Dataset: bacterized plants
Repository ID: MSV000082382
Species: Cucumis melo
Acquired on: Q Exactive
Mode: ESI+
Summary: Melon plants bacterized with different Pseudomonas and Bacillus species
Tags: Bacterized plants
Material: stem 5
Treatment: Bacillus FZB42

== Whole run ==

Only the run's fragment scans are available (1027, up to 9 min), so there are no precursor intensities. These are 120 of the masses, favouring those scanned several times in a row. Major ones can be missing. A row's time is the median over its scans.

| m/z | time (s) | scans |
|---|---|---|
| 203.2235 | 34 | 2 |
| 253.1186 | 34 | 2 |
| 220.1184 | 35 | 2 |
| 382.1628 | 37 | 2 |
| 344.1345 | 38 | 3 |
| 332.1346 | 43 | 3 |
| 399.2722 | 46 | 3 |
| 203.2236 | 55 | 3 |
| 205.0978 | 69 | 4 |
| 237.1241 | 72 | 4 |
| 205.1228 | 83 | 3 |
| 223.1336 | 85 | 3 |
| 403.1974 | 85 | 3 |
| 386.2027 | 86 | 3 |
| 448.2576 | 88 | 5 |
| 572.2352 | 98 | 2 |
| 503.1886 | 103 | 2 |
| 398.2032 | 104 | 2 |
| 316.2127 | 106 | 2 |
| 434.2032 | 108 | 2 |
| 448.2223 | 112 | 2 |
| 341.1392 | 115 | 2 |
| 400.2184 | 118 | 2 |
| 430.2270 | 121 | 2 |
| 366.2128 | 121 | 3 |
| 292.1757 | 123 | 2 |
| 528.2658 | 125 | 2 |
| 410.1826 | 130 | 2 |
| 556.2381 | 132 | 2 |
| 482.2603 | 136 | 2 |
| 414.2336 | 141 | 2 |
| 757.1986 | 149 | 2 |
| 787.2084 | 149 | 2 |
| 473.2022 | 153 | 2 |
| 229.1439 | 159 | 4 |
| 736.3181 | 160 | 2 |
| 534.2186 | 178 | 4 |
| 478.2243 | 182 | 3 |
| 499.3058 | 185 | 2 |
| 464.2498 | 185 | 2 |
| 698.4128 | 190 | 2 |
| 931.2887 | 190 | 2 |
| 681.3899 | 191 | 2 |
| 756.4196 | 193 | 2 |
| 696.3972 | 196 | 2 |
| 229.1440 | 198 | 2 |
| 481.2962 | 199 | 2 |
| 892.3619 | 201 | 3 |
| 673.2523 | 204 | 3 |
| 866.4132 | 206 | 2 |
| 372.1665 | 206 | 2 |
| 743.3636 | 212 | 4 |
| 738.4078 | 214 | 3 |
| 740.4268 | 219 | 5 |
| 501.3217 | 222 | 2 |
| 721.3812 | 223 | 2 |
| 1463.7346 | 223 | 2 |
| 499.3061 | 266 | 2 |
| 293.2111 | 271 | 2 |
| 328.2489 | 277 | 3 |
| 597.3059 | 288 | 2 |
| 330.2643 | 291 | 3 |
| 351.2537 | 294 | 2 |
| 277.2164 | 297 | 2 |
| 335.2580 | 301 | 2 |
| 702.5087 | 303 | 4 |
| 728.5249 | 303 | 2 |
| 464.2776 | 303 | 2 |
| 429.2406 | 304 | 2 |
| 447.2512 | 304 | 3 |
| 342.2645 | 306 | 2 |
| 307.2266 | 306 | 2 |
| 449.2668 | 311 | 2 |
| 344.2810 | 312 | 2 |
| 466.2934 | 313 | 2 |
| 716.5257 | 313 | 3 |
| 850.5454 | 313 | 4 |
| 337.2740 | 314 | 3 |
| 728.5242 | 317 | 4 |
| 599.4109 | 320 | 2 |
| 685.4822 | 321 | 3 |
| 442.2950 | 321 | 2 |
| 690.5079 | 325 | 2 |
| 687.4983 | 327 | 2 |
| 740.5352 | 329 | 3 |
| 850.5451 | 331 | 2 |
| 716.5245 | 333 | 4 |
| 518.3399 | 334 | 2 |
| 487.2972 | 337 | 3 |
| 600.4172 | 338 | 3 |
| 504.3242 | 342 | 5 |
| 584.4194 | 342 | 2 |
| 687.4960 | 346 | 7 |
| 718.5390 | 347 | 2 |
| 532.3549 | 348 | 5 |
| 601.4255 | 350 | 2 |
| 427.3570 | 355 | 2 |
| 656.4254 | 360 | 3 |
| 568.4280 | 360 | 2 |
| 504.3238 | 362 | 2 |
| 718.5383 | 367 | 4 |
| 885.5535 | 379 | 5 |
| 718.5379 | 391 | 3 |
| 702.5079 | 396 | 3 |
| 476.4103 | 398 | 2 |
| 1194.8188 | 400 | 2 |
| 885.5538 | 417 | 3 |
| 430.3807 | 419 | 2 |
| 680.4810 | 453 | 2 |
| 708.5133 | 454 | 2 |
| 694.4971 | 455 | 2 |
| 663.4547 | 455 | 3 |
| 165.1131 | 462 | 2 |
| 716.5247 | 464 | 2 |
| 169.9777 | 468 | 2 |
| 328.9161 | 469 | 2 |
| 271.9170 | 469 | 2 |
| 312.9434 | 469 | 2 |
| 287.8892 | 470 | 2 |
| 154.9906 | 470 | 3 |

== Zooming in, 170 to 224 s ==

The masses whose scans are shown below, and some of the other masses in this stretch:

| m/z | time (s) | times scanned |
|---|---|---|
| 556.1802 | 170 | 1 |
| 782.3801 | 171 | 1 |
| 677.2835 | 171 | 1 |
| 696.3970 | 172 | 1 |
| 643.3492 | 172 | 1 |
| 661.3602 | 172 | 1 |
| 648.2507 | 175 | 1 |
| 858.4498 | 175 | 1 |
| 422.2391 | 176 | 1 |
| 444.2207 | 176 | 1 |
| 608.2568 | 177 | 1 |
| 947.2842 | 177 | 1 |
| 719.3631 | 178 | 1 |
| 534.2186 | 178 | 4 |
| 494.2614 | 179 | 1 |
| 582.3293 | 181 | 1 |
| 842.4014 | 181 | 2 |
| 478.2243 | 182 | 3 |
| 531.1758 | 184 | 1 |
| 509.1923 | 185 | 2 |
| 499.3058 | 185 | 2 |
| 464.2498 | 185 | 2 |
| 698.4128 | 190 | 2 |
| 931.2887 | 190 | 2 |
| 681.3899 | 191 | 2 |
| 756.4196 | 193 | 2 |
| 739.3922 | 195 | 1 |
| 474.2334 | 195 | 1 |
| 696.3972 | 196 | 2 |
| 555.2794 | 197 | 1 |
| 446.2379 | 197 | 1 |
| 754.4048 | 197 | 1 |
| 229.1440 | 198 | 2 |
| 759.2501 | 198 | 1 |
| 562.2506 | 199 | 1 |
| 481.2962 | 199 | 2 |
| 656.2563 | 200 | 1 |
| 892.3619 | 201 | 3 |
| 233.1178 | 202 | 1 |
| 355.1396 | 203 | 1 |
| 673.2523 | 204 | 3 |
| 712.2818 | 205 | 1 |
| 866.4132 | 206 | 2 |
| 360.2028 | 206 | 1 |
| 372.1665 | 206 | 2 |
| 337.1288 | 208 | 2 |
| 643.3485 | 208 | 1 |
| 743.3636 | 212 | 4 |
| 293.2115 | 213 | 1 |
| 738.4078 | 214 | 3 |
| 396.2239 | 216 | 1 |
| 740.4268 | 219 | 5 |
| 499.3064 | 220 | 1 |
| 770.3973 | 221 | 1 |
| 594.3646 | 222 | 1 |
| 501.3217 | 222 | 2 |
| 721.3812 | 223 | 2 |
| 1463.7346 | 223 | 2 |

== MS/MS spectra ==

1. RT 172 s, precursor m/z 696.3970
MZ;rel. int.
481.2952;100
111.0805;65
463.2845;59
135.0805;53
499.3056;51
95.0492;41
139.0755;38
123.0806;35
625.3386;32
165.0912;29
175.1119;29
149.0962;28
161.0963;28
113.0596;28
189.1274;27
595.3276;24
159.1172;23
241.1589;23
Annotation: Likely formula C36H54O12 ([M+NH4]+, ion C36H58NO12+). (p = 0.99). Class: Steroids and steroid derivatives.
Chance of each structure for C36H54O12 [M+NH4]+: 0.12 arvenin III, CC(C)(O)C=CC(=O)C(C)(O)C1C(O)CC2(C)C3CC=C4C(CC(OC5OC(CO)C(O)C(O)C5O)C(=O)C4(C)C)C3(C)C(=O)CC12C; 0.88 not listed
Annotated peaks: m/z 95.0492 C6H7O+; m/z 111.0805 C7H11O+; m/z 113.0596 C6H9O2+; m/z 123.0806 C8H11O+; m/z 135.0805 C9H11O+; m/z 139.0755 C8H11O2+; m/z 149.0962 C10H13O+; m/z 159.1172 C12H15+; m/z 161.0963 C11H13O+; m/z 165.0912 C10H13O2+; m/z 175.1119 C12H15O+; m/z 189.1274 C13H17O+; m/z 241.1589 C17H21O+; m/z 499.3056 C30H43O6+ (C6H15NO6 lost); m/z 595.3276 C35H47O8+; m/z 625.3386 C36H49O9+

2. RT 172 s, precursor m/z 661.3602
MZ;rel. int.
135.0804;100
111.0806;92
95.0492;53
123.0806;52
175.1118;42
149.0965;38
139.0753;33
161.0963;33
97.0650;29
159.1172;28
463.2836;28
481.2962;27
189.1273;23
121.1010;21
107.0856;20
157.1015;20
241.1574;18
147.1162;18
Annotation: Appears at about the same time as scan 1, and the two masses fit one molecule, C36H54O12, as [M+NH4]+ there and [M+H-H2O]+ here. The ion is then C36H53O11+.
Annotated peaks: m/z 95.0492 C6H7O+; m/z 97.0650 C6H9O+; m/z 107.0856 C8H11+; m/z 111.0806 C7H11O+; m/z 121.1010 C9H13+; m/z 123.0806 C8H11O+; m/z 135.0804 C9H11O+; m/z 139.0753 C8H11O2+; m/z 147.1162 C11H15+; m/z 149.0965 C10H13O+; m/z 157.1015 C12H13+; m/z 159.1172 C12H15+; m/z 161.0963 C11H13O+; m/z 175.1118 C12H15O+; m/z 189.1273 C13H17O+; m/z 463.2836 C30H39O4+ (C6H14O7 lost); m/z 481.2962 C30H41O5+ (C6H12O6 lost)

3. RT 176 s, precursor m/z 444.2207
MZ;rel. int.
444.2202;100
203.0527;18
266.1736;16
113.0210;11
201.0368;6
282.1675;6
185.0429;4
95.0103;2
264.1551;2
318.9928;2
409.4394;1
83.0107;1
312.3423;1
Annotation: Ion formula probably C19H35NNaO9+. (p = 0.55).
Annotated peaks: m/z 83.0107 C2H4NaO2+; m/z 95.0103 C3H4NaO2+; m/z 113.0210 C3H6NaO3+; m/z 185.0429 C6H10NaO5+; m/z 201.0368 C6H10NaO6+; m/z 203.0527 C6H12NaO6+; m/z 266.1736 C13H25NNaO3+ (C6H10O6 lost); m/z 282.1675 C13H25NNaO4+ (C6H10O5 lost); m/z 444.2202 C19H35NNaO9+ precursor

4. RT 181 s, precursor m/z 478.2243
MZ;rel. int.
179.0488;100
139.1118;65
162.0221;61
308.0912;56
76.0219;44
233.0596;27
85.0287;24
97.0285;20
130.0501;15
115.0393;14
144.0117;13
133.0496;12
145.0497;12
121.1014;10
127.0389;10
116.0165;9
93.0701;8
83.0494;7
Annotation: Tentative formulas, best first: C23H37NNaO6S+, score 0.08. Low-mass fragments fit 145.0497 C6H9O4+, 139.1118 C9H15O+, 133.0496 C5H9O4+, 130.0501 C5H8NO3+, 127.0389 C6H7O3+, 121.1014 C9H13+, 115.0393 C5H7O3+, 97.0285 C5H5O2+, 93.0701 C7H9+, 85.0287 C4H5O2+, 83.0494 C5H7O+.

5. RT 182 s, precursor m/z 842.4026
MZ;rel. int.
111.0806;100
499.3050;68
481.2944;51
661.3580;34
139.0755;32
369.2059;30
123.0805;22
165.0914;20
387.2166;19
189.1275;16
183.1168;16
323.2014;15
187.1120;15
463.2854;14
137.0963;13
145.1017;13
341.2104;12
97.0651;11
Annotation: Ion formula probably C41H64NO15S+. (p = 0.69).
Annotated peaks: m/z 97.0651 C6H9O+; m/z 111.0806 C7H11O+; m/z 123.0805 C8H11O+; m/z 137.0963 C9H13O+; m/z 139.0755 C8H11O2+; m/z 145.1017 C11H13+; m/z 165.0914 C10H13O2+; m/z 183.1168 C14H15+; m/z 187.1120 C13H15O+; m/z 189.1275 C13H17O+; m/z 323.2014 C22H27O2+; m/z 341.2104 C22H29O3+; m/z 369.2059 C23H29O4+; m/z 387.2166 C23H31O5+; m/z 463.2854 C30H39O4+; m/z 481.2944 C30H41O5+; m/z 499.3050 C30H43O6+

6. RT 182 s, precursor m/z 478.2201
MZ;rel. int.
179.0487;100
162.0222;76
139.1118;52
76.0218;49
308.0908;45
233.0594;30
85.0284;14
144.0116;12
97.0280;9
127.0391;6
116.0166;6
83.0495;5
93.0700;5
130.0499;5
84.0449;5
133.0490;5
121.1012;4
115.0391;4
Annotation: Tentative formulas, best first: C24H36N3O3S2+, score 0.14. Low-mass fragments fit 139.1118 C9H15O+, 130.0499 C5H8NO3+, 127.0391 C6H7O3+, 93.0700 C7H9+, 85.0284 C4H5O2+, 84.0449 C4H6NO+, 83.0495 C5H7O+.

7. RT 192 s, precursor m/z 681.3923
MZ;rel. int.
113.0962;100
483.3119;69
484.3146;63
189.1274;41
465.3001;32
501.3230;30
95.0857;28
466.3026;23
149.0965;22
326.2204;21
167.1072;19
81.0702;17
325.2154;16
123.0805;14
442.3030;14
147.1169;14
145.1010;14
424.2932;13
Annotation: Low-mass fragments fit 167.1072 C10H15O2+, 149.0965 C10H13O+, 147.1169 C11H15+, 145.1010 C11H13+, 123.0805 C8H11O+, 113.0962 C7H13O+, 95.0857 C7H11+, 81.0702 C6H9+.

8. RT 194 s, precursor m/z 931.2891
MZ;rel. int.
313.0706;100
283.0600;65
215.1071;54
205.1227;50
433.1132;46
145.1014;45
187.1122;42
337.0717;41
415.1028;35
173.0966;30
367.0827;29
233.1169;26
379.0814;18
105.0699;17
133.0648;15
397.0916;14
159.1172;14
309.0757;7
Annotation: Low-mass fragments fit 159.1172 C12H15+, 145.1014 C11H13+, 105.0699 C8H9+.

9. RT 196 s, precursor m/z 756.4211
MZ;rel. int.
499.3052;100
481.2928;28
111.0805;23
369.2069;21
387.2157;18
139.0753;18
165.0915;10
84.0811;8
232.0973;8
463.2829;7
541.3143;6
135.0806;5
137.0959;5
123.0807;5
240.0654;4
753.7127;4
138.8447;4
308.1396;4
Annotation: Likely formula C38H58O14 ([M+NH4]+, ion C38H62NO14+). (p = 0.79). Class: Steroids and steroid derivatives.
Annotated peaks: m/z 111.0805 C7H11O+; m/z 123.0807 C8H11O+; m/z 135.0806 C9H11O+; m/z 137.0959 C9H13O+; m/z 139.0753 C8H11O2+; m/z 165.0915 C10H13O2+; m/z 232.0973 C13H14NO3+; m/z 240.0654 C14H10NO3+; m/z 369.2069 C23H29O4+; m/z 387.2157 C23H31O5+; m/z 499.3052 C30H43O6+

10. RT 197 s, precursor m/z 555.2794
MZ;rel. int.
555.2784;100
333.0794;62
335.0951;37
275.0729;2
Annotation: Likely formula C26H44O11 ([M+Na]+, ion C26H44NaO11+). (p = 0.87).
Annotated peaks: m/z 333.0794 C11H18NaO10+; m/z 335.0951 C11H20NaO10+; m/z 555.2784 C26H44NaO11+ precursor

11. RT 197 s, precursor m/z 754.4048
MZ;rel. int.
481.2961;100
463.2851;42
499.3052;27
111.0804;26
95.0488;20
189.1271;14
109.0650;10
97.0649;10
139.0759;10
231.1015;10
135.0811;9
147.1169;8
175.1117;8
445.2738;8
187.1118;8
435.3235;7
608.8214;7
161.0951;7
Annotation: Likely formula C38H56O14 ([M+NH4]+, ion C38H60NO14+). A better scan would help confirm this. (p = 0.72).
Annotated peaks: m/z 95.0488 C6H7O+; m/z 97.0649 C6H9O+; m/z 109.0650 C7H9O+; m/z 111.0804 C7H11O+; m/z 135.0811 C9H11O+; m/z 139.0759 C8H11O2+; m/z 147.1169 C11H15+; m/z 175.1117 C12H15O+; m/z 187.1118 C13H15O+; m/z 189.1271 C13H17O+; m/z 231.1015 C14H15O3+; m/z 481.2961 C30H41O5+; m/z 499.3052 C30H43O6+

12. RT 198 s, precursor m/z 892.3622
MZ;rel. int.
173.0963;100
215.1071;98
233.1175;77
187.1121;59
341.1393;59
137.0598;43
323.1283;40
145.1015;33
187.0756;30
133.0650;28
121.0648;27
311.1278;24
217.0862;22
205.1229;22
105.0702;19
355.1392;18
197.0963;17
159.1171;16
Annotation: Ion formula probably C43H58NO19+. A better scan would help confirm this. (p = 0.79).
Annotated peaks: m/z 105.0702 C8H9+; m/z 121.0648 C8H9O+; m/z 133.0650 C9H9O+; m/z 137.0598 C8H9O2+; m/z 145.1015 C11H13+; m/z 159.1171 C12H15+; m/z 173.0963 C12H13O+; m/z 187.0756 C12H11O2+; m/z 187.1121 C13H15O+; m/z 197.0963 C14H13O+; m/z 205.1229 C13H17O2+; m/z 215.1071 C14H15O2+; m/z 217.0862 C13H13O3+; m/z 233.1175 C14H17O3+; m/z 311.1278 C19H19O4+; m/z 323.1283 C20H19O4+; m/z 341.1393 C20H21O5+; m/z 355.1392 C17H23O8+

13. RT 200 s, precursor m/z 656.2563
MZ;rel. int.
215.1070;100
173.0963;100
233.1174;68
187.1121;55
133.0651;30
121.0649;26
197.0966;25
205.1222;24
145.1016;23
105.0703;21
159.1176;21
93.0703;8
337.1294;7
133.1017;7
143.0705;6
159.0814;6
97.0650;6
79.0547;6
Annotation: Tentative formulas, best first: C30H42NO15+, score 0.84. The first would be C30H38O15 as [M+NH4]+. If C30H42NO15+: fragments: 337.1294 C17H21O7+, 233.1174 C14H17O3+, 215.1070 C14H15O2+, 205.1222 C13H17O2+, 197.0966 C14H13O+, 187.1121 C13H15O+, 173.0963 C12H13O+, 159.1176 C12H15+, 159.0814 C11H11O+, 145.1016 C11H13+, 143.0705 C7H11O3+, 133.1017 C10H13+, 133.0651 C9H9O+, 121.0649 C8H9O+, 105.0703 C8H9+, 97.0650 C6H9O+, 93.0703 C7H9+, 79.0547 C6H7+.

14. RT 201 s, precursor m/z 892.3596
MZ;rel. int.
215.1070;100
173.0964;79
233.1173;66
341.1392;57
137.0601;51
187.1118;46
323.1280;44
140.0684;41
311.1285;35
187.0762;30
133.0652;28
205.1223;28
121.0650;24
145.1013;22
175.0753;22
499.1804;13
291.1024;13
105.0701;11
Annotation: Ion formula probably C43H58NO19+. A better scan would help confirm this. (p = 0.76).
Annotated peaks: m/z 105.0701 C8H9+; m/z 121.0650 C8H9O+; m/z 133.0652 C9H9O+; m/z 137.0601 C8H9O2+; m/z 145.1013 C11H13+; m/z 173.0964 C12H13O+; m/z 175.0753 C11H11O2+; m/z 187.0762 C12H11O2+; m/z 187.1118 C13H15O+; m/z 205.1223 C13H17O2+; m/z 215.1070 C14H15O2+; m/z 233.1173 C14H17O3+; m/z 291.1024 C19H15O3+; m/z 311.1285 C19H19O4+; m/z 323.1280 C20H19O4+; m/z 341.1392 C20H21O5+; m/z 499.1804 C23H31O12+

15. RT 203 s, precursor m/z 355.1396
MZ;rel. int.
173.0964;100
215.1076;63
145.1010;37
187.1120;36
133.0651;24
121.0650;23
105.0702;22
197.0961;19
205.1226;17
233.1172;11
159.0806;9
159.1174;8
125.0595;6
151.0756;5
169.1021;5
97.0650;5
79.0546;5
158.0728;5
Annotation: Likely formula C17H22O8 ([M+H]+, ion C17H23O8+). (p = 0.86).
Annotated peaks: m/z 79.0546 C6H7+; m/z 97.0650 C6H9O+; m/z 105.0702 C8H9+; m/z 121.0650 C8H9O+; m/z 125.0595 C7H9O2+; m/z 133.0651 C9H9O+; m/z 145.1010 C11H13+; m/z 151.0756 C9H11O2+; m/z 159.0806 C11H11O+ (C6H12O7 lost); m/z 159.1174 C12H15+ (C5H8O8 lost); m/z 169.1021 C13H13+ (C4H10O8 lost); m/z 173.0964 C12H13O+ (C5H10O7 lost); m/z 187.1120 C13H15O+ (C4H8O7 lost); m/z 197.0961 C14H13O+; m/z 205.1226 C13H17O2+ (C4H6O6 lost); m/z 215.1076 C14H15O2+ (C3H8O6 lost); m/z 233.1172 C14H17O3+ (C3H6O5 lost)

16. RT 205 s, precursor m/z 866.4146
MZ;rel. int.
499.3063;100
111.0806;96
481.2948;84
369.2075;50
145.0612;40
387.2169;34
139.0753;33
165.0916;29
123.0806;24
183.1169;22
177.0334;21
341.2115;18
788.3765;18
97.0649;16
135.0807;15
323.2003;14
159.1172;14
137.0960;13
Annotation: Ion formula probably C42H64N3O14S+. (p = 0.61).
Chance of each structure for C42H63N3O14S [M+H]+: 0.15 CC(=O)OC(C)(C)C(CC(=O)C(C)(O)C1C(O)CC2(C)C3CC=C4C(CC(O)C(=O)C4(C)C)C3(C)C(=O)CC12C)SCC(NC(=O)CCC(N)C(=O)O)C(=O)NCC(=O)O (in silico); 0.85 not listed
Annotated peaks: m/z 97.0649 C6H9O+; m/z 111.0806 C7H11O+; m/z 123.0806 C8H11O+; m/z 135.0807 C9H11O+; m/z 137.0960 C9H13O+; m/z 139.0753 C8H11O2+; m/z 145.0612 C5H9N2O3+; m/z 159.1172 C12H15+; m/z 165.0916 C10H13O2+; m/z 183.1169 C14H15+; m/z 369.2075 C23H29O4+

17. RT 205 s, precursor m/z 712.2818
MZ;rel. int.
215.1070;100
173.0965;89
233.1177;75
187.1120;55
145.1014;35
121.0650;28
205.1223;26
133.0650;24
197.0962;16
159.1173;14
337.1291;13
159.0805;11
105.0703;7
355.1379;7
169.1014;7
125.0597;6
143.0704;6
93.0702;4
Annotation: Ion formula probably C33H46NO16+. (p = 0.51).
Annotated peaks: m/z 93.0702 C7H9+; m/z 105.0703 C8H9+; m/z 121.0650 C8H9O+; m/z 125.0597 C7H9O2+; m/z 133.0650 C9H9O+; m/z 143.0704 C7H11O3+; m/z 145.1014 C11H13+; m/z 159.0805 C11H11O+; m/z 159.1173 C12H15+; m/z 169.1014 C13H13+; m/z 173.0965 C12H13O+; m/z 187.1120 C13H15O+; m/z 197.0962 C14H13O+; m/z 205.1223 C13H17O2+; m/z 215.1070 C14H15O2+; m/z 233.1177 C14H17O3+; m/z 337.1291 C17H21O7+; m/z 355.1379 C17H23O8+

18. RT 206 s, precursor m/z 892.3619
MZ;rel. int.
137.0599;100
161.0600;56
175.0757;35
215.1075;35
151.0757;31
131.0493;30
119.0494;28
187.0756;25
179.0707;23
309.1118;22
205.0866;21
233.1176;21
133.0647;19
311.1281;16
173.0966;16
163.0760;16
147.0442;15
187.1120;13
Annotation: Ion formula probably C43H58NO19+. A better scan would help confirm this. (p = 0.79).
Annotated peaks: m/z 119.0494 C8H7O+; m/z 131.0493 C9H7O+; m/z 133.0647 C9H9O+; m/z 137.0599 C8H9O2+; m/z 147.0442 C9H7O2+; m/z 151.0757 C9H11O2+; m/z 161.0600 C10H9O2+; m/z 163.0760 C10H11O2+; m/z 173.0966 C12H13O+; m/z 175.0757 C11H11O2+; m/z 179.0707 C10H11O3+; m/z 187.0756 C12H11O2+; m/z 187.1120 C13H15O+; m/z 205.0866 C12H13O3+; m/z 215.1075 C14H15O2+; m/z 233.1176 C14H17O3+; m/z 309.1118 C19H17O4+; m/z 311.1281 C19H19O4+

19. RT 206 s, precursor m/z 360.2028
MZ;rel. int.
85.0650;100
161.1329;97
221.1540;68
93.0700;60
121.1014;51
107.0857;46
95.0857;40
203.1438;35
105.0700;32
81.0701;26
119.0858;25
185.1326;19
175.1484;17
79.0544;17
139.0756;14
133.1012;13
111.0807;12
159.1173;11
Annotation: Likely formula C17H26O7 ([M+NH4]+, ion C17H30NO7+). This ion alone may not settle the call. (p = 0.79).
Annotated peaks: m/z 79.0544 C6H7+; m/z 81.0701 C6H9+; m/z 85.0650 C5H9O+; m/z 93.0700 C7H9+; m/z 95.0857 C7H11+; m/z 105.0700 C8H9+; m/z 107.0857 C8H11+; m/z 111.0807 C7H11O+; m/z 119.0858 C9H11+; m/z 121.1014 C9H13+; m/z 133.1012 C10H13+; m/z 139.0756 C8H11O2+; m/z 159.1173 C12H15+; m/z 161.1329 C12H17+ (C5H13NO7 lost); m/z 175.1484 C13H19+ (C4H11NO7 lost); m/z 185.1326 C14H17+; m/z 203.1438 C14H19O+; m/z 221.1540 C14H21O2+ (C3H9NO5 lost)

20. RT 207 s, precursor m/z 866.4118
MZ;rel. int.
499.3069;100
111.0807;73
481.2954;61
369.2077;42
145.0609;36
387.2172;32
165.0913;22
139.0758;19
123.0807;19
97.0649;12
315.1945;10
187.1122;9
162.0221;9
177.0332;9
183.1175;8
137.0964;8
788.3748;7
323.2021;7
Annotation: Ion formula probably C42H64N3O14S+. (p = 0.61).
Chance of each structure for C42H63N3O14S [M+H]+: 0.15 CC(=O)OC(C)(C)C(CC(=O)C(C)(O)C1C(O)CC2(C)C3CC=C4C(CC(O)C(=O)C4(C)C)C3(C)C(=O)CC12C)SCC(NC(=O)CCC(N)C(=O)O)C(=O)NCC(=O)O (in silico); 0.85 not listed
Annotated peaks: m/z 97.0649 C6H9O+; m/z 111.0807 C7H11O+; m/z 123.0807 C8H11O+; m/z 137.0964 C9H13O+; m/z 139.0758 C8H11O2+; m/z 145.0609 C5H9N2O3+; m/z 162.0221 C5H8NO3S+; m/z 165.0913 C10H13O2+; m/z 183.1175 C14H15+; m/z 187.1122 C13H15O+; m/z 315.1945 C18H25N3O2+•; m/z 323.2021 C22H27O2+; m/z 369.2077 C23H29O4+

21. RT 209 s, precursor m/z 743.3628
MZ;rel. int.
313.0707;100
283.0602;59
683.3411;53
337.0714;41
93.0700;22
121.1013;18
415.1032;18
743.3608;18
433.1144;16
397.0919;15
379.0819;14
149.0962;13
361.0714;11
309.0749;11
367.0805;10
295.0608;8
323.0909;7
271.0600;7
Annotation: Likely formula C38H56O13 ([M+Na]+, ion C38H56NaO13+). A better scan would help confirm this. (p = 0.74).
Annotated peaks: m/z 93.0700 C7H9+; m/z 121.1013 C9H13+; m/z 149.0962 C10H13O+; m/z 271.0600 C15H11O5+; m/z 283.0602 C16H11O5+; m/z 295.0608 C17H11O5+; m/z 309.0749 C18H13O5+; m/z 313.0707 C17H13O6+; m/z 323.0909 C19H15O5+; m/z 337.0714 C19H13O6+; m/z 361.0714 C21H13O6+; m/z 379.0819 C21H15O7+; m/z 397.0919 C21H17O8+; m/z 415.1032 C21H19O9+; m/z 433.1144 C21H21O10+; m/z 683.3411 C36H52NaO11+ (C2H4O2 lost); m/z 743.3608 C38H56NaO13+ precursor

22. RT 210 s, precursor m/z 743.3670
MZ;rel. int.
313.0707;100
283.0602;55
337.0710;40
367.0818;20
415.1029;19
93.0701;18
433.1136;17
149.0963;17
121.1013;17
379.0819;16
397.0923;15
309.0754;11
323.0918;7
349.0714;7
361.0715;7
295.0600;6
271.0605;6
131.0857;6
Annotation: Tentative formulas, best first: C40H55O13+, score 0.20. Low-mass fragments fit 149.0963 C10H13O+, 131.0857 C10H11+, 121.1013 C9H13+, 93.0701 C7H9+.

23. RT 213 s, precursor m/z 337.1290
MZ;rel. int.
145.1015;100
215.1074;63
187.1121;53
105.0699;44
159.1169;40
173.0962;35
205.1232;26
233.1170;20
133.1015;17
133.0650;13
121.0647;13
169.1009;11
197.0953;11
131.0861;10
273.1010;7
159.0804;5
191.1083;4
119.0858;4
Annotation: Comes out with scan 15, and the two masses fit one molecule, C17H22O8, as [M+H]+ there and [M+H-H2O]+ here. So this ion is probably C17H21O7+.
Annotated peaks: m/z 105.0699 C8H9+; m/z 119.0858 C9H11+; m/z 121.0647 C8H9O+; m/z 131.0861 C10H11+; m/z 133.0650 C9H9O+; m/z 133.1015 C10H13+; m/z 145.1015 C11H13+ (C6H8O7 lost); m/z 159.0804 C11H11O+ (C6H10O6 lost); m/z 159.1169 C12H15+ (C5H6O7 lost); m/z 169.1009 C13H13+ (C4H8O7 lost); m/z 173.0962 C12H13O+ (C5H8O6 lost); m/z 187.1121 C13H15O+ (C4H6O6 lost); m/z 205.1232 C13H17O2+ (C4H4O5 lost); m/z 215.1074 C14H15O2+ (C3H6O5 lost); m/z 233.1170 C14H17O3+ (C3H4O4 lost)

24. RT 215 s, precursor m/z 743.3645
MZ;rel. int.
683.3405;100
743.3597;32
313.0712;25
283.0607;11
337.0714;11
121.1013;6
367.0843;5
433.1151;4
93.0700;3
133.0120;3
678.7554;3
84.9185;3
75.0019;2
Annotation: Tentatively Cucurbitacin B 2-O-beta-D-glucoside, CC(=O)OC(C)(C)C=CC(=O)C(C)(O)C1C(O)CC2(C)C3CC=C4C(CC(OC5OC(CO)C(O)C(O)C5O)C(=O)C4(C)C)C3(C)C(=O)CC12C or a related isomer (C38H56O13, [M+Na]+). A better scan would help confirm this. (p = 0.69).
Chance of each structure for C38H56O13 [M+Na]+: 0.35 Cucurbitacin B 2-O-beta-D-glucoside, CC(=O)OC(C)(C)C=CC(=O)C(C)(O)C1C(O)CC2(C)C3CC=C4C(CC(OC5OC(CO)C(O)C(O)C5O)C(=O)C4(C)C)C3(C)C(=O)CC12C; 0.04 CC(=O)OC(C)(C)C=CC(=O)C(C)(O)C1C(OC2OC(CO)C(O)C(O)C2O)CC2(C)C3CC=C4C(CC(O)C(=O)C4(C)C)C3(C)C(=O)CC12C; 0.03 CC(=O)OC(C)(C)C=CC(=O)C(C)(O)C1C(O)CC2(C)C3CC=C4C(CC5OC6OC(CO)C(O)C(O)C6OC5(O)C4(C)C)C3(C)C(=O)CC12C; 0.58 not listed
Annotated peaks: m/z 121.1013 C9H13+; m/z 283.0607 C16H11O5+; m/z 313.0712 C17H13O6+; m/z 337.0714 C19H13O6+; m/z 367.0843 C11H20NaO12+; m/z 433.1151 C21H21O10+; m/z 683.3405 C36H52NaO11+ (C2H4O2 lost); m/z 743.3597 C38H56NaO13+ precursor

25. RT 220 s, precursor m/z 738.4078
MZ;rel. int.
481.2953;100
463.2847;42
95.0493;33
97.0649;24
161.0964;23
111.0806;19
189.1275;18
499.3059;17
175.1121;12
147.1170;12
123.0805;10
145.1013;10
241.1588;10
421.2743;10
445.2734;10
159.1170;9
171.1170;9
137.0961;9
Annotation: Appears at about the same time as scan 24, and the two masses fit one molecule, C38H56O13, as [M+Na]+ there and [M+NH4]+ here. [M+NH4]+, C38H56O13, CC(=O)OC(C)(C)C=CC(=O)C(C)(O)C1C(O)CC2(C)C3CC=C4C(CC(OC5OC(CO)C(O)C(O)C5O)C(=O)C4(C)C)C3(C)C(=O)CC12C, Cucurbitacin B 2-O-beta-D-glucoside [level 2] Stereochemistry is not determined. (Steroids and steroid derivatives).
Annotated peaks: m/z 95.0493 C6H7O+; m/z 97.0649 C6H9O+; m/z 111.0806 C7H11O+; m/z 123.0805 C8H11O+; m/z 137.0961 C9H13O+; m/z 145.1013 C11H13+; m/z 147.1170 C11H15+; m/z 159.1170 C12H15+; m/z 161.0964 C11H13O+; m/z 171.1170 C13H15+; m/z 175.1121 C12H15O+; m/z 189.1275 C13H17O+; m/z 241.1588 C17H21O+; m/z 421.2743 C28H37O3+; m/z 481.2953 C30H41O5+

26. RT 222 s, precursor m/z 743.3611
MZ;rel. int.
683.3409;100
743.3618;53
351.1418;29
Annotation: Elutes with scan 25, and the two masses fit one molecule, C38H56O13, as [M+NH4]+ there and [M+Na]+ here. [M+Na]+ of C38H56O13; probably Cucurbitacin B 2-O-beta-D-glucoside, CC(=O)OC(C)(C)C=CC(=O)C(C)(O)C1C(O)CC2(C)C3CC=C4C(CC(OC5OC(CO)C(O)C(O)C5O)C(=O)C4(C)C)C3(C)C(=O)CC12C or a near isomer. (p = 0.87). Class: Steroids and steroid derivatives.
Chance of each structure for C38H56O13 [M+Na]+: 0.49 Cucurbitacin B 2-O-beta-D-glucoside, CC(=O)OC(C)(C)C=CC(=O)C(C)(O)C1C(O)CC2(C)C3CC=C4C(CC(OC5OC(CO)C(O)C(O)C5O)C(=O)C4(C)C)C3(C)C(=O)CC12C; 0.05 CC(=O)OC(C)(C)C=CC(=O)C(C)(O)C1C(OC2OC(CO)C(O)C(O)C2O)CC2(C)C3CC=C4C(CC(O)C(=O)C4(C)C)C3(C)C(=O)CC12C; 0.05 CC(=O)OC(C)(C)C=CC(=O)C(C)(O)C1C(O)CC2(C)C3CC=C4C(CC5OC6OC(CO)C(O)C(O)C6OC5(O)C4(C)C)C3(C)C(=O)CC12C; 0.41 not listed
Annotated peaks: m/z 351.1418 C16H24NaO7+; m/z 683.3409 C36H52NaO11+ (C2H4O2 lost); m/z 743.3618 C38H56NaO13+ precursor

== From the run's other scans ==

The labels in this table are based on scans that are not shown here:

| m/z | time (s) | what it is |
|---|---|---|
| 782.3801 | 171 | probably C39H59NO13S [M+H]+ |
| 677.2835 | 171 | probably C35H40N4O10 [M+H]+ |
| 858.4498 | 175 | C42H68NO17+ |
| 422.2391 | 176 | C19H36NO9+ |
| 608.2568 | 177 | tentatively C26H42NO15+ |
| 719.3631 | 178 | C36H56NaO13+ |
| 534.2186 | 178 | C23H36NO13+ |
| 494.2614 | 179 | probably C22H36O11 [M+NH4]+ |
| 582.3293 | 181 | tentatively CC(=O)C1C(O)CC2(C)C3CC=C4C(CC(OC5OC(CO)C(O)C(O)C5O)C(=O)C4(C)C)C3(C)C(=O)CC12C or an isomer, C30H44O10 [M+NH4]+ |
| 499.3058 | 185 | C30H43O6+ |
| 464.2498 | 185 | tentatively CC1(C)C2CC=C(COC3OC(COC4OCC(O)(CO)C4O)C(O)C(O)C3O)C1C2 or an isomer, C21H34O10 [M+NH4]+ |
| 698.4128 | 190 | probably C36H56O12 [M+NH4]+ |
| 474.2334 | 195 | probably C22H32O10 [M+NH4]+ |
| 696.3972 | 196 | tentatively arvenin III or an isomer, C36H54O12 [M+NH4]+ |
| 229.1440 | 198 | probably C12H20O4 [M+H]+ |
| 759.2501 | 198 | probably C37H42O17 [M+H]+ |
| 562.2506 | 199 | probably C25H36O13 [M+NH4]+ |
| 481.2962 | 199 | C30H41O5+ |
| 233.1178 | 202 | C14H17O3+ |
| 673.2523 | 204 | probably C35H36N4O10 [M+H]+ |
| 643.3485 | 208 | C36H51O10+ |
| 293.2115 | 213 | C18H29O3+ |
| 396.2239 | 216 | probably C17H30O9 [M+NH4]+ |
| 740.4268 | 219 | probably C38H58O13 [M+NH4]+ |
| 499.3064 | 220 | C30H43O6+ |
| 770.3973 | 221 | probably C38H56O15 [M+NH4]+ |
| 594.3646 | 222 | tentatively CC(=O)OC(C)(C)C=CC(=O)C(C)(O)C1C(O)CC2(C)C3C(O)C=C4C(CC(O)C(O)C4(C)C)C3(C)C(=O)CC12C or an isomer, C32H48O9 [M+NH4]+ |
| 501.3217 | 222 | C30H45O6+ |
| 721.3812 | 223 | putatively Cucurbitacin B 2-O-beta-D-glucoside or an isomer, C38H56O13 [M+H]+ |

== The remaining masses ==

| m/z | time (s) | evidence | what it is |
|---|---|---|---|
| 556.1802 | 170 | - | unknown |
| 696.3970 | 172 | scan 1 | probably C36H54O12 [M+NH4]+ |
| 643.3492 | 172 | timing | probably [M+H-H2O]+ of the molecule that gives 661.3602 (C36H52O11) |
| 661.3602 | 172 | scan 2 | probably C36H52O11 [M+H]+ |
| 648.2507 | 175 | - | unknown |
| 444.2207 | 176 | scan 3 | tentatively C19H35NNaO9+ |
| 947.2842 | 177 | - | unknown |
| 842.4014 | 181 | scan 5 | tentatively C41H64NO15S+ |
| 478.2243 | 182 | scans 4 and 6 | unknown |
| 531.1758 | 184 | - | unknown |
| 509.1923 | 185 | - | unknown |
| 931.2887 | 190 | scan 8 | unknown |
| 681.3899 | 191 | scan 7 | unknown |
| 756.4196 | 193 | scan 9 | probably C38H58O14 [M+NH4]+ |
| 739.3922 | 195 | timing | probably [M+H]+ of the molecule that gives 756.4196 (C38H58O14) |
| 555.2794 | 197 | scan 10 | probably C26H44O11 [M+Na]+ |
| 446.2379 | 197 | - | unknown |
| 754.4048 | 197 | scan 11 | probably C38H56O14 [M+NH4]+ |
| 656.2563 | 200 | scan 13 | unknown |
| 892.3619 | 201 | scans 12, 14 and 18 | tentatively C43H58NO19+ |
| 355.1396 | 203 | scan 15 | probably C17H22O8 [M+H]+ |
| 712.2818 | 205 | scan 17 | tentatively C33H46NO16+ |
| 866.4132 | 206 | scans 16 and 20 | tentatively C42H64N3O14S+ |
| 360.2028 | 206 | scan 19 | probably C17H26O7 [M+NH4]+ |
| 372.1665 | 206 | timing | probably [M+NH4]+ of the molecule that gives 355.1396 (C17H22O8) |
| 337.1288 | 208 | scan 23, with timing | probably [M+H-H2O]+ of the molecule that gives 355.1396 (C17H22O8) |
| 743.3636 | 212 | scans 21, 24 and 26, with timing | probably [M+Na]+ of the molecule that gives 738.4078 (putatively Cucurbitacin B 2-O-beta-D-glucoside or an isomer) |
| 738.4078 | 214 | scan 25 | putatively Cucurbitacin B 2-O-beta-D-glucoside or an isomer, C38H56O13 [M+NH4]+ |
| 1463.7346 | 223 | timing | probably [2M+Na]+ of the molecule that gives 721.3812 (putatively Cucurbitacin B 2-O-beta-D-glucoside or an isomer) |

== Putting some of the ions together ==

- At 172 s, 2 masses probably come from one molecule, C36H52O11: 661.3602 [M+H]+ and 643.3492 [M+H-H2O]+.
- At 193 s, 2 masses probably come from one molecule, C38H58O14: 756.4196 [M+NH4]+ and 739.3922 [M+H]+.
- At 203 s, 3 masses probably come from one molecule, C17H22O8: 355.1396 [M+H]+, 372.1665 [M+NH4]+ and 337.1288 [M+H-H2O]+.
- At 214 s, 2 masses probably come from one molecule, putatively Cucurbitacin B 2-O-beta-D-glucoside or an isomer (C38H56O13): 738.4078 [M+NH4]+ and 743.3636 [M+Na]+.
- At 223 s, 2 masses probably come from one molecule, putatively Cucurbitacin B 2-O-beta-D-glucoside or an isomer (C38H56O13): 721.3812 [M+H]+ and 1463.7346 [2M+Na]+.